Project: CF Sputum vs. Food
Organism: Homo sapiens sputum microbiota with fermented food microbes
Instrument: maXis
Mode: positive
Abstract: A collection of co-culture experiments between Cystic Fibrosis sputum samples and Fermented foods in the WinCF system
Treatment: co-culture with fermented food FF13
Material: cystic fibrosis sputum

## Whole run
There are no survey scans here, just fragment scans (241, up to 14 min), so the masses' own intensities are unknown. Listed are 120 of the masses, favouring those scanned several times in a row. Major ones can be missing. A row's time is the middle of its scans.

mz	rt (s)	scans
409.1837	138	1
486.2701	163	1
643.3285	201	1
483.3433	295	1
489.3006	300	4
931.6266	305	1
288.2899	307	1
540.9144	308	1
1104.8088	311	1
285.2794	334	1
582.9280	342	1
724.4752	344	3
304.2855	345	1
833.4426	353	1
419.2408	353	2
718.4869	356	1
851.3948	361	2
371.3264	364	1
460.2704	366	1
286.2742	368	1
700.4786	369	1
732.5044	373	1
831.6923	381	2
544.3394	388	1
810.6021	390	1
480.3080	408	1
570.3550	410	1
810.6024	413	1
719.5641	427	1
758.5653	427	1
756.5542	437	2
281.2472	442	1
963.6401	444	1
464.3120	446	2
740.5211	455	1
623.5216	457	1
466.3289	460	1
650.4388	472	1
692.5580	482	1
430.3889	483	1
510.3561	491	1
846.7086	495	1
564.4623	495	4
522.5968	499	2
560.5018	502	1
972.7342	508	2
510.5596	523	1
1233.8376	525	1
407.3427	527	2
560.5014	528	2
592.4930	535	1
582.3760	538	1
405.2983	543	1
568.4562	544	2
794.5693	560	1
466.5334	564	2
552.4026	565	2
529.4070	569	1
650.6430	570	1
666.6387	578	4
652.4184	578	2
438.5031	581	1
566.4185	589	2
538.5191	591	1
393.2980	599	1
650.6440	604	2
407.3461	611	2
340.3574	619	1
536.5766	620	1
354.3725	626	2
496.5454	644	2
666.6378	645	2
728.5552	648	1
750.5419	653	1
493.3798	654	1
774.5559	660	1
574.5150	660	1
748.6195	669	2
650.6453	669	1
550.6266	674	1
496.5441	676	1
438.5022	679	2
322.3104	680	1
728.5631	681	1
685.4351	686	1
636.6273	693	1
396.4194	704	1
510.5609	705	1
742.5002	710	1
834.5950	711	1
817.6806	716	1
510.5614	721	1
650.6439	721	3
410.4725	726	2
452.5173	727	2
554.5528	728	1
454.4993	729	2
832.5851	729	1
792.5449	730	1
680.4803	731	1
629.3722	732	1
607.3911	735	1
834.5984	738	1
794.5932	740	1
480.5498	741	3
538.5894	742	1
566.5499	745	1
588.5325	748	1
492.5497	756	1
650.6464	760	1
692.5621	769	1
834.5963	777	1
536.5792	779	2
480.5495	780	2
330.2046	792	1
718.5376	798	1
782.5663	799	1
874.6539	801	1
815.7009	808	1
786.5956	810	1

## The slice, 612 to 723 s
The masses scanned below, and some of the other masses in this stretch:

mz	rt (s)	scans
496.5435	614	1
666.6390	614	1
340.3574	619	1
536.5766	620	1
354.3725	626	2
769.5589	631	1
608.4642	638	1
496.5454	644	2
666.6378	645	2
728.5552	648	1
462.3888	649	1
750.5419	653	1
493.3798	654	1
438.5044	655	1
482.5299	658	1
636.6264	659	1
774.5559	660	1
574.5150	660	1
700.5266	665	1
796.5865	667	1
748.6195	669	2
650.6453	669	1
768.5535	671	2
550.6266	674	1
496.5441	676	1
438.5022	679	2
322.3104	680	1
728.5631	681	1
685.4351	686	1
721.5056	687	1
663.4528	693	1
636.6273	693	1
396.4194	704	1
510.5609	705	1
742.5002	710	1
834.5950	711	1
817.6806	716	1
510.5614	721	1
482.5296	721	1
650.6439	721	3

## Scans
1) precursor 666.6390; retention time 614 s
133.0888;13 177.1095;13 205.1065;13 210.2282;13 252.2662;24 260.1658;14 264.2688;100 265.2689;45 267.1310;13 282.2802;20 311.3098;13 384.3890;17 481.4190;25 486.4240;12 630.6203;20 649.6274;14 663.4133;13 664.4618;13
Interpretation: Likely the lipid Cer 42:1;O3 (C42H83NO4, [M+H]+).

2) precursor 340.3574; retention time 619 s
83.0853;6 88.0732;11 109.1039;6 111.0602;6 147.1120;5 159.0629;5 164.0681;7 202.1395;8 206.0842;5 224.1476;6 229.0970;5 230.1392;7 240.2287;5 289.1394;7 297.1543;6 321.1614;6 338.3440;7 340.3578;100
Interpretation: Best ion formula, uncertain: C22H46NO+.

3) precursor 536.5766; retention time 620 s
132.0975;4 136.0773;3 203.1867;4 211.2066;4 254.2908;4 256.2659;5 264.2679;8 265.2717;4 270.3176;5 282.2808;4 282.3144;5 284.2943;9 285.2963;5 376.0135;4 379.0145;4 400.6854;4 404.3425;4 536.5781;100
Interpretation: Best ion formula, uncertain: C36H74NO+.

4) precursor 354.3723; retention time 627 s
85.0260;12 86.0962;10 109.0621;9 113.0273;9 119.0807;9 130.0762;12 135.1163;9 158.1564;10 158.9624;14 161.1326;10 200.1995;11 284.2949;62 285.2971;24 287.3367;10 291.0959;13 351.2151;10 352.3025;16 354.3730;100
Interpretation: Likely formula C23H47NO ([M+H]+, ion C23H48NO+).

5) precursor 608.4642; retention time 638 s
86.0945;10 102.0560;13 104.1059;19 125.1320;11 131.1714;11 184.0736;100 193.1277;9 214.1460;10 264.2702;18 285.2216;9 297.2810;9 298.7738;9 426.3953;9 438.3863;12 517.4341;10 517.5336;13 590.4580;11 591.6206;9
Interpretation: Fragments are those of a lysophosphatidylcholine. Mass fits LPC 24:0, C32H66NO7P, as [M+H]+.
Peak formulas, by exact mass:
  m/z 590.4580 C32H65NO6P+ (H2O lost)
  m/z 438.3863 C31H50O+•
  m/z 426.3953 C26H52NO3+
  m/z 285.2216 C20H29O+
  m/z 264.2702 C18H34N+
  m/z 125.1320 C9H17+
  m/z 102.0560 C4H8NO2+

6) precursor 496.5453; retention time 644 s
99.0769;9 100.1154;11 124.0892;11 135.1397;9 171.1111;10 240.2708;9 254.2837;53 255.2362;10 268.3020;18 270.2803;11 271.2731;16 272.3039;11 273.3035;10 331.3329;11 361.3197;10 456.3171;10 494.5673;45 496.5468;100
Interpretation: Best ion formula, uncertain: C33H70NO+.

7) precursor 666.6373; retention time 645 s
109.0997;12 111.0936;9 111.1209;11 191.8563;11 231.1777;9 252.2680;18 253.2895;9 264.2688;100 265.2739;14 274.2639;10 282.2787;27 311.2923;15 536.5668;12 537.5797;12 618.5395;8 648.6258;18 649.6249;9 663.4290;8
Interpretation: Likely the lipid Cer 42:1;O3 (C42H83NO4, [M+H]+). (p = 0.75).
Peak formulas, by exact mass:
  m/z 282.2787 C18H36NO+
  m/z 264.2688 C18H34N+
  m/z 253.2895 C18H37+
  m/z 252.2680 C17H34N+

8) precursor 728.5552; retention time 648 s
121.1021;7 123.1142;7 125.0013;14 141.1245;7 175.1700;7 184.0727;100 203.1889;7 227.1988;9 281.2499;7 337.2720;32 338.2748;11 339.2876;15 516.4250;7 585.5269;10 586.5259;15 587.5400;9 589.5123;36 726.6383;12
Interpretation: Best ion formula, uncertain: C41H79NO7P+. This scan alone may not settle the call. (p = 0.52).
Peak formulas, by exact mass:
  m/z 587.5400 C39H71O3+
  m/z 585.5269 C39H69O3+
  m/z 175.1700 C10H23O2+
  m/z 121.1021 C9H13+

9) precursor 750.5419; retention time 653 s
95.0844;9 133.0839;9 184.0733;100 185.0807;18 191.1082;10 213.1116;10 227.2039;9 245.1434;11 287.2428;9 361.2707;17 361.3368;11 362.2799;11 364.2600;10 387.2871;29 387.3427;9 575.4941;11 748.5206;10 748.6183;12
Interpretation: Formula only (level 4): ion C43H77NO7P+; adduct uncertain.
Peak formulas, by exact mass:
  m/z 364.2600 C18H39NO4P+
  m/z 213.1116 C11H17O4+
  m/z 185.0807 C9H13O4+

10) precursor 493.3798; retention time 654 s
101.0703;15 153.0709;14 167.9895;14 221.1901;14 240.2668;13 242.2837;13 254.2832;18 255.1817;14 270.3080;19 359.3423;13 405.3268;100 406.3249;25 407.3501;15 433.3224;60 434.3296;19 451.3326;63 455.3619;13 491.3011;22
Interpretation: Mass differences fit C3H6 to 451.3326. Small ions: 153.0709 C12H9+, 101.0703 C4H9N2O+. Candidate ion formulas, none certain: C32H49N2O2+, score 0.25.

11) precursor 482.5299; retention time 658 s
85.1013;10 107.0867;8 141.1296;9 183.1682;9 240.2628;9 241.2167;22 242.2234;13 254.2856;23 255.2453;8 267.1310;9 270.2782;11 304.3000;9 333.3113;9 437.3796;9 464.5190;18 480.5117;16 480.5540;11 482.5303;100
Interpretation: Composition C32H68NO+; not identified further. This scan alone may not settle the call.

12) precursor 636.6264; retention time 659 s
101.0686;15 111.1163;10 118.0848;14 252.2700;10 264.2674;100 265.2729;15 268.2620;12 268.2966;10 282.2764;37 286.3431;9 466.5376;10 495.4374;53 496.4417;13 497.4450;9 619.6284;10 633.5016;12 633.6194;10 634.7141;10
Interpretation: Best ion formula, uncertain: C41H82NO3+.

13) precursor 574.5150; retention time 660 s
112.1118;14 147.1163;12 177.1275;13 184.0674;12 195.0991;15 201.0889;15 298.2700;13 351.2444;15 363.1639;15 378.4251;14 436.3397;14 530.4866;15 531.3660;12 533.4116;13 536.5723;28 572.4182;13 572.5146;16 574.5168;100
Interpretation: Best ion formula, uncertain: C35H69NNaO3+. This ion alone may not settle the call.

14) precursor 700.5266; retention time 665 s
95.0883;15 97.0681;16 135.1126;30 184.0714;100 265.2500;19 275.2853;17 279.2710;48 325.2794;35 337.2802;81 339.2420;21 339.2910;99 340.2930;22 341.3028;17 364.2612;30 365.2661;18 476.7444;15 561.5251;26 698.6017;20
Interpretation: Best ion formula, uncertain: C39H75NO7P+.

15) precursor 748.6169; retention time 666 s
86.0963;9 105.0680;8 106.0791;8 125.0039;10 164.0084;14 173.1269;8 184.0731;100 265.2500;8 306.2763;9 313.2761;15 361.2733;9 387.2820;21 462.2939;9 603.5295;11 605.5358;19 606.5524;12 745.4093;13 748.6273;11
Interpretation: Tentatively the lipid PC O-34:0 (C42H86NO7P, [M+H]+). This scan alone may not settle the call. (p = 0.66).
Peak formulas, by exact mass:
  m/z 748.6273 C42H87NO7P+ precursor
  m/z 361.2733 C23H37O3+
  m/z 313.2761 C22H35N+•
  m/z 86.0963 C5H12N+

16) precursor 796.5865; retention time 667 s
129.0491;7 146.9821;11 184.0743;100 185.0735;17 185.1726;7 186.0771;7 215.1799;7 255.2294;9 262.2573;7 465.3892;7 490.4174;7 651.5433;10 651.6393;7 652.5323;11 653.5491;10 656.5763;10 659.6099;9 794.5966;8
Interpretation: Best ion formula, uncertain: C45H83NO8P+.
Peak formulas, by exact mass:
  m/z 656.5763 C39H79NO4P+
  m/z 652.5323 C42H70NO4+
  m/z 215.1799 C16H23+

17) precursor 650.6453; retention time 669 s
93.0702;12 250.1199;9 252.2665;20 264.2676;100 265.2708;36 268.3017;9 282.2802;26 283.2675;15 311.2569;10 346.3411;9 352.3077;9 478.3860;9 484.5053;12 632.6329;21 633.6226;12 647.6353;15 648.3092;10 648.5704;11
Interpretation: The fragments point to ceramide: Cer 18:1;O2/24:0, C42H83NO3, [M+H]+.
Peak formulas, by exact mass:
  m/z 632.6329 C42H82NO2+ (H2O lost)
  m/z 282.2802 C18H36NO+
  m/z 268.3017 C18H38N+
  m/z 264.2676 C18H34N+
  m/z 93.0702 C7H9+

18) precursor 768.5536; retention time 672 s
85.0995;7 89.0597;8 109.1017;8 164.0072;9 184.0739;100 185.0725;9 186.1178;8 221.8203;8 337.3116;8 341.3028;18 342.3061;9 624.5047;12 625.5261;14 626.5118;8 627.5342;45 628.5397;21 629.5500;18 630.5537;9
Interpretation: Composition C43H79NO8P+; not identified further. (p = 1.00). Likely class: Glycerophospholipids.
Peak formulas, by exact mass:
  m/z 629.5500 C41H73O4+
  m/z 627.5342 C41H71O4+
  m/z 626.5118 C33H73NO7P+
  m/z 337.3116 C22H41O2+
  m/z 109.1017 C8H13+

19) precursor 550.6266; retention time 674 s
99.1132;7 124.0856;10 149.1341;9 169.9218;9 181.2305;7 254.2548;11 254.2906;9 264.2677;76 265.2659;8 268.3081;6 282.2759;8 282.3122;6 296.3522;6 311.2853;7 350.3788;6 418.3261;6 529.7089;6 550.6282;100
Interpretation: Best ion formula, uncertain: C38H80N+. This scan alone may not settle the call.

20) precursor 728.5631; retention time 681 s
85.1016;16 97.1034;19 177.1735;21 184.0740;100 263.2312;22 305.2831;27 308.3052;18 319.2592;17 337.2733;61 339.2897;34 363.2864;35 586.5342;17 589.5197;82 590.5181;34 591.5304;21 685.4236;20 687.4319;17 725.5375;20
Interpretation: Level 4: C41H79NO7P+.
Peak formulas, by exact mass:
  m/z 590.5181 C37H68NO4+
  m/z 589.5197 C38H69O4+
  m/z 586.5342 C35H73NO3P+
  m/z 339.2897 C21H39O3+
  m/z 337.2733 C21H37O3+
  m/z 305.2831 C21H37O+
  m/z 85.1016 C6H13+

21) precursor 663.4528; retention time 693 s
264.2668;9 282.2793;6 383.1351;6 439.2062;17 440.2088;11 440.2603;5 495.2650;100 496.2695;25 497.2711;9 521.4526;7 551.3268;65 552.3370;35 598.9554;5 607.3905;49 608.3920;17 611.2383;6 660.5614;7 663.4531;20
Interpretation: Likely Tris(2,4-di-tert-butylphenyl)phosphate, CC(C)(C)c1ccc(OP(=O)(Oc2ccc(C(C)(C)C)cc2C(C)(C)C)Oc2ccc(C(C)(C)C)cc2C(C)(C)C)c(C(C)(C)C)c1 (C42H63O4P, [M+H]+). (p = 0.80).
Peak formulas, by exact mass:
  m/z 663.4531 C42H64O4P+ precursor
  m/z 607.3905 C38H56O4P+ (C4H8 lost)
  m/z 552.3370 C34H49O4P+•
  m/z 551.3268 C34H48O4P+
  m/z 495.2650 C30H40O4P+
  m/z 439.2062 C26H32O4P+
Ranked candidates for C42H63O4P [M+H]+:
  80% Tris(2,4-di-tert-butylphenyl)phosphate, CC(C)(C)c1ccc(OP(=O)(Oc2ccc(C(C)(C)C)cc2C(C)(C)C)Oc2ccc(C(C)(C)C)cc2C(C)(C)C)c(C(C)(C)C)c1
  20% not listed

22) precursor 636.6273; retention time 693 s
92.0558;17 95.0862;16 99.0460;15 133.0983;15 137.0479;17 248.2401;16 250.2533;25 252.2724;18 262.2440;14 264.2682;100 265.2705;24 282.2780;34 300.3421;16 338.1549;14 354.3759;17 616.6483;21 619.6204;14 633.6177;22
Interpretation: Level 3: Cer 18:1;O2/23:0 | C41H81NO3 | [M+H]+.
Peak formulas, by exact mass:
  m/z 264.2682 C18H34N+
  m/z 250.2533 C17H32N+
  m/z 95.0862 C7H11+

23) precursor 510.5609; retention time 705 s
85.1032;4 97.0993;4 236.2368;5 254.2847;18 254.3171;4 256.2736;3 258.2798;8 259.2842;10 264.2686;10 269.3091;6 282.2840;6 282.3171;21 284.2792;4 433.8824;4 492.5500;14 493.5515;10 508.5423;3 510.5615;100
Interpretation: Best ion formula, uncertain: C34H72NO+.

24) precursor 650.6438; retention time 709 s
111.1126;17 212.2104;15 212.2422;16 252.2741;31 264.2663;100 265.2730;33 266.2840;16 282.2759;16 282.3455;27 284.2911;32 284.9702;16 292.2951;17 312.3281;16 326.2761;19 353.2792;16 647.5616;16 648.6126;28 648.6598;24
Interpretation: Best ion formula, uncertain: C42H84NO3+. Some main peaks are unassigned, so the spectrum may be mixed.

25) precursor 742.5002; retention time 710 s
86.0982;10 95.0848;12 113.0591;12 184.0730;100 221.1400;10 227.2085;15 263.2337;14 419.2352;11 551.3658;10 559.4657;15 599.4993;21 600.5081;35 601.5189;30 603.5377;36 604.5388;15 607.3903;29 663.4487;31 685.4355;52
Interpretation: Best ion formula, uncertain: C40H73NO9P+. This scan alone may not settle the call. (p = 0.71).
Peak formulas, by exact mass:
  m/z 685.4355 C36H64NO9P+•
  m/z 603.5377 C39H71O4+
  m/z 601.5189 C39H69O4+
  m/z 113.0591 C6H9O2+
  m/z 95.0848 C7H11+

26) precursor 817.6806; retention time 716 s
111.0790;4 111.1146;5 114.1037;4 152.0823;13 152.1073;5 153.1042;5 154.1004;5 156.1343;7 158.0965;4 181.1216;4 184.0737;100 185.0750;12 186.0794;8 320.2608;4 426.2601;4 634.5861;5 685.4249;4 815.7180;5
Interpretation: Tentatively the lipid PC O-38:2 (C46H90NO7P, [M+NH4]+). (p = 0.58).
Peak formulas, by exact mass:
  m/z 426.2601 C19H41NO7P+
  m/z 158.0965 C11H12N+
  m/z 152.1073 C9H14NO+

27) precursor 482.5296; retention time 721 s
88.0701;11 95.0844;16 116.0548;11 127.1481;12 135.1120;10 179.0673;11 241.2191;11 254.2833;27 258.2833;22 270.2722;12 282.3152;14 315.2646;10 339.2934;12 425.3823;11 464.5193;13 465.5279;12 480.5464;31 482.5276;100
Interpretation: Composition C32H68NO+; not identified further. This scan alone may not settle the call.

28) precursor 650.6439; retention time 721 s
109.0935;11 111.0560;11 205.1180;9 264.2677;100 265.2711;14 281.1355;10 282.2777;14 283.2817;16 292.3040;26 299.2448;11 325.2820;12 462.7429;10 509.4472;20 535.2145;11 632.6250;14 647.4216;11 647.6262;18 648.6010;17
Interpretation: Cer 18:1;O2/24:0, C42H83NO3, [M+H]+; ceramide by its class-specific fragments.
Peak formulas, by exact mass:
  m/z 264.2677 C18H34N+

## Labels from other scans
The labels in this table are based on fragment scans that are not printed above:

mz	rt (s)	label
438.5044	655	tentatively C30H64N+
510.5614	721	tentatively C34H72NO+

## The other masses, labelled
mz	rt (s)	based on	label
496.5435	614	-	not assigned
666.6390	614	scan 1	likely Cer 42:1;O3, C42H83NO4 [M+H]+
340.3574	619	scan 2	tentatively C22H46NO+
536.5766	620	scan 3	tentatively C36H74NO+
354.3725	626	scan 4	probably C23H47NO [M+H]+
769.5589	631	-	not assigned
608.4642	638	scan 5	LPC 24:0, C32H66NO7P [M+H]+
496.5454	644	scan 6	tentatively C33H70NO+
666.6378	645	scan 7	likely Cer 42:1;O3, C42H83NO4 [M+H]+
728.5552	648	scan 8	tentatively C41H79NO7P+
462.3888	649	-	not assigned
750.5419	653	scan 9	C43H77NO7P+
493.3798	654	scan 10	not assigned
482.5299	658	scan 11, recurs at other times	probably C32H68NO+ (perhaps background, or a peak's tail)
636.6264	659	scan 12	tentatively C41H82NO3+
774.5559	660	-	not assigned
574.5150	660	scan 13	tentatively C35H69NNaO3+
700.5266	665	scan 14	tentatively C39H75NO7P+
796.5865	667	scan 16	tentatively C45H83NO8P+
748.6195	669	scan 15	tentatively PC O-34:0, C42H86NO7P [M+H]+
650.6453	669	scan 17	Cer 18:1;O2/24:0, C42H83NO3 [M+H]+
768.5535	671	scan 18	C43H79NO8P+
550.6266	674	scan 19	tentatively C38H80N+
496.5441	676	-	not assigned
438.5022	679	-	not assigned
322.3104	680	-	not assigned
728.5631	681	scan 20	C41H79NO7P+
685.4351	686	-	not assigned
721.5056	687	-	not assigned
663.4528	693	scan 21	likely Tris(2,4-di-tert-butylphenyl)phosphate, C42H63O4P [M+H]+, usually a lab contaminant
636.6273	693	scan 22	Cer 18:1;O2/23:0, C41H81NO3 [M+H]+
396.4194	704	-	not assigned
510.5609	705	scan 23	tentatively C34H72NO+
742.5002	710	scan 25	tentatively C40H73NO9P+
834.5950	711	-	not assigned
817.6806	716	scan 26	tentatively PC O-38:2, C46H90NO7P [M+NH4]+
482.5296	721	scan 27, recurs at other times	probably C32H68NO+ (perhaps background, or a peak's tail)
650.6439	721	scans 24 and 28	Cer 18:1;O2/24:0, C42H83NO3 [M+H]+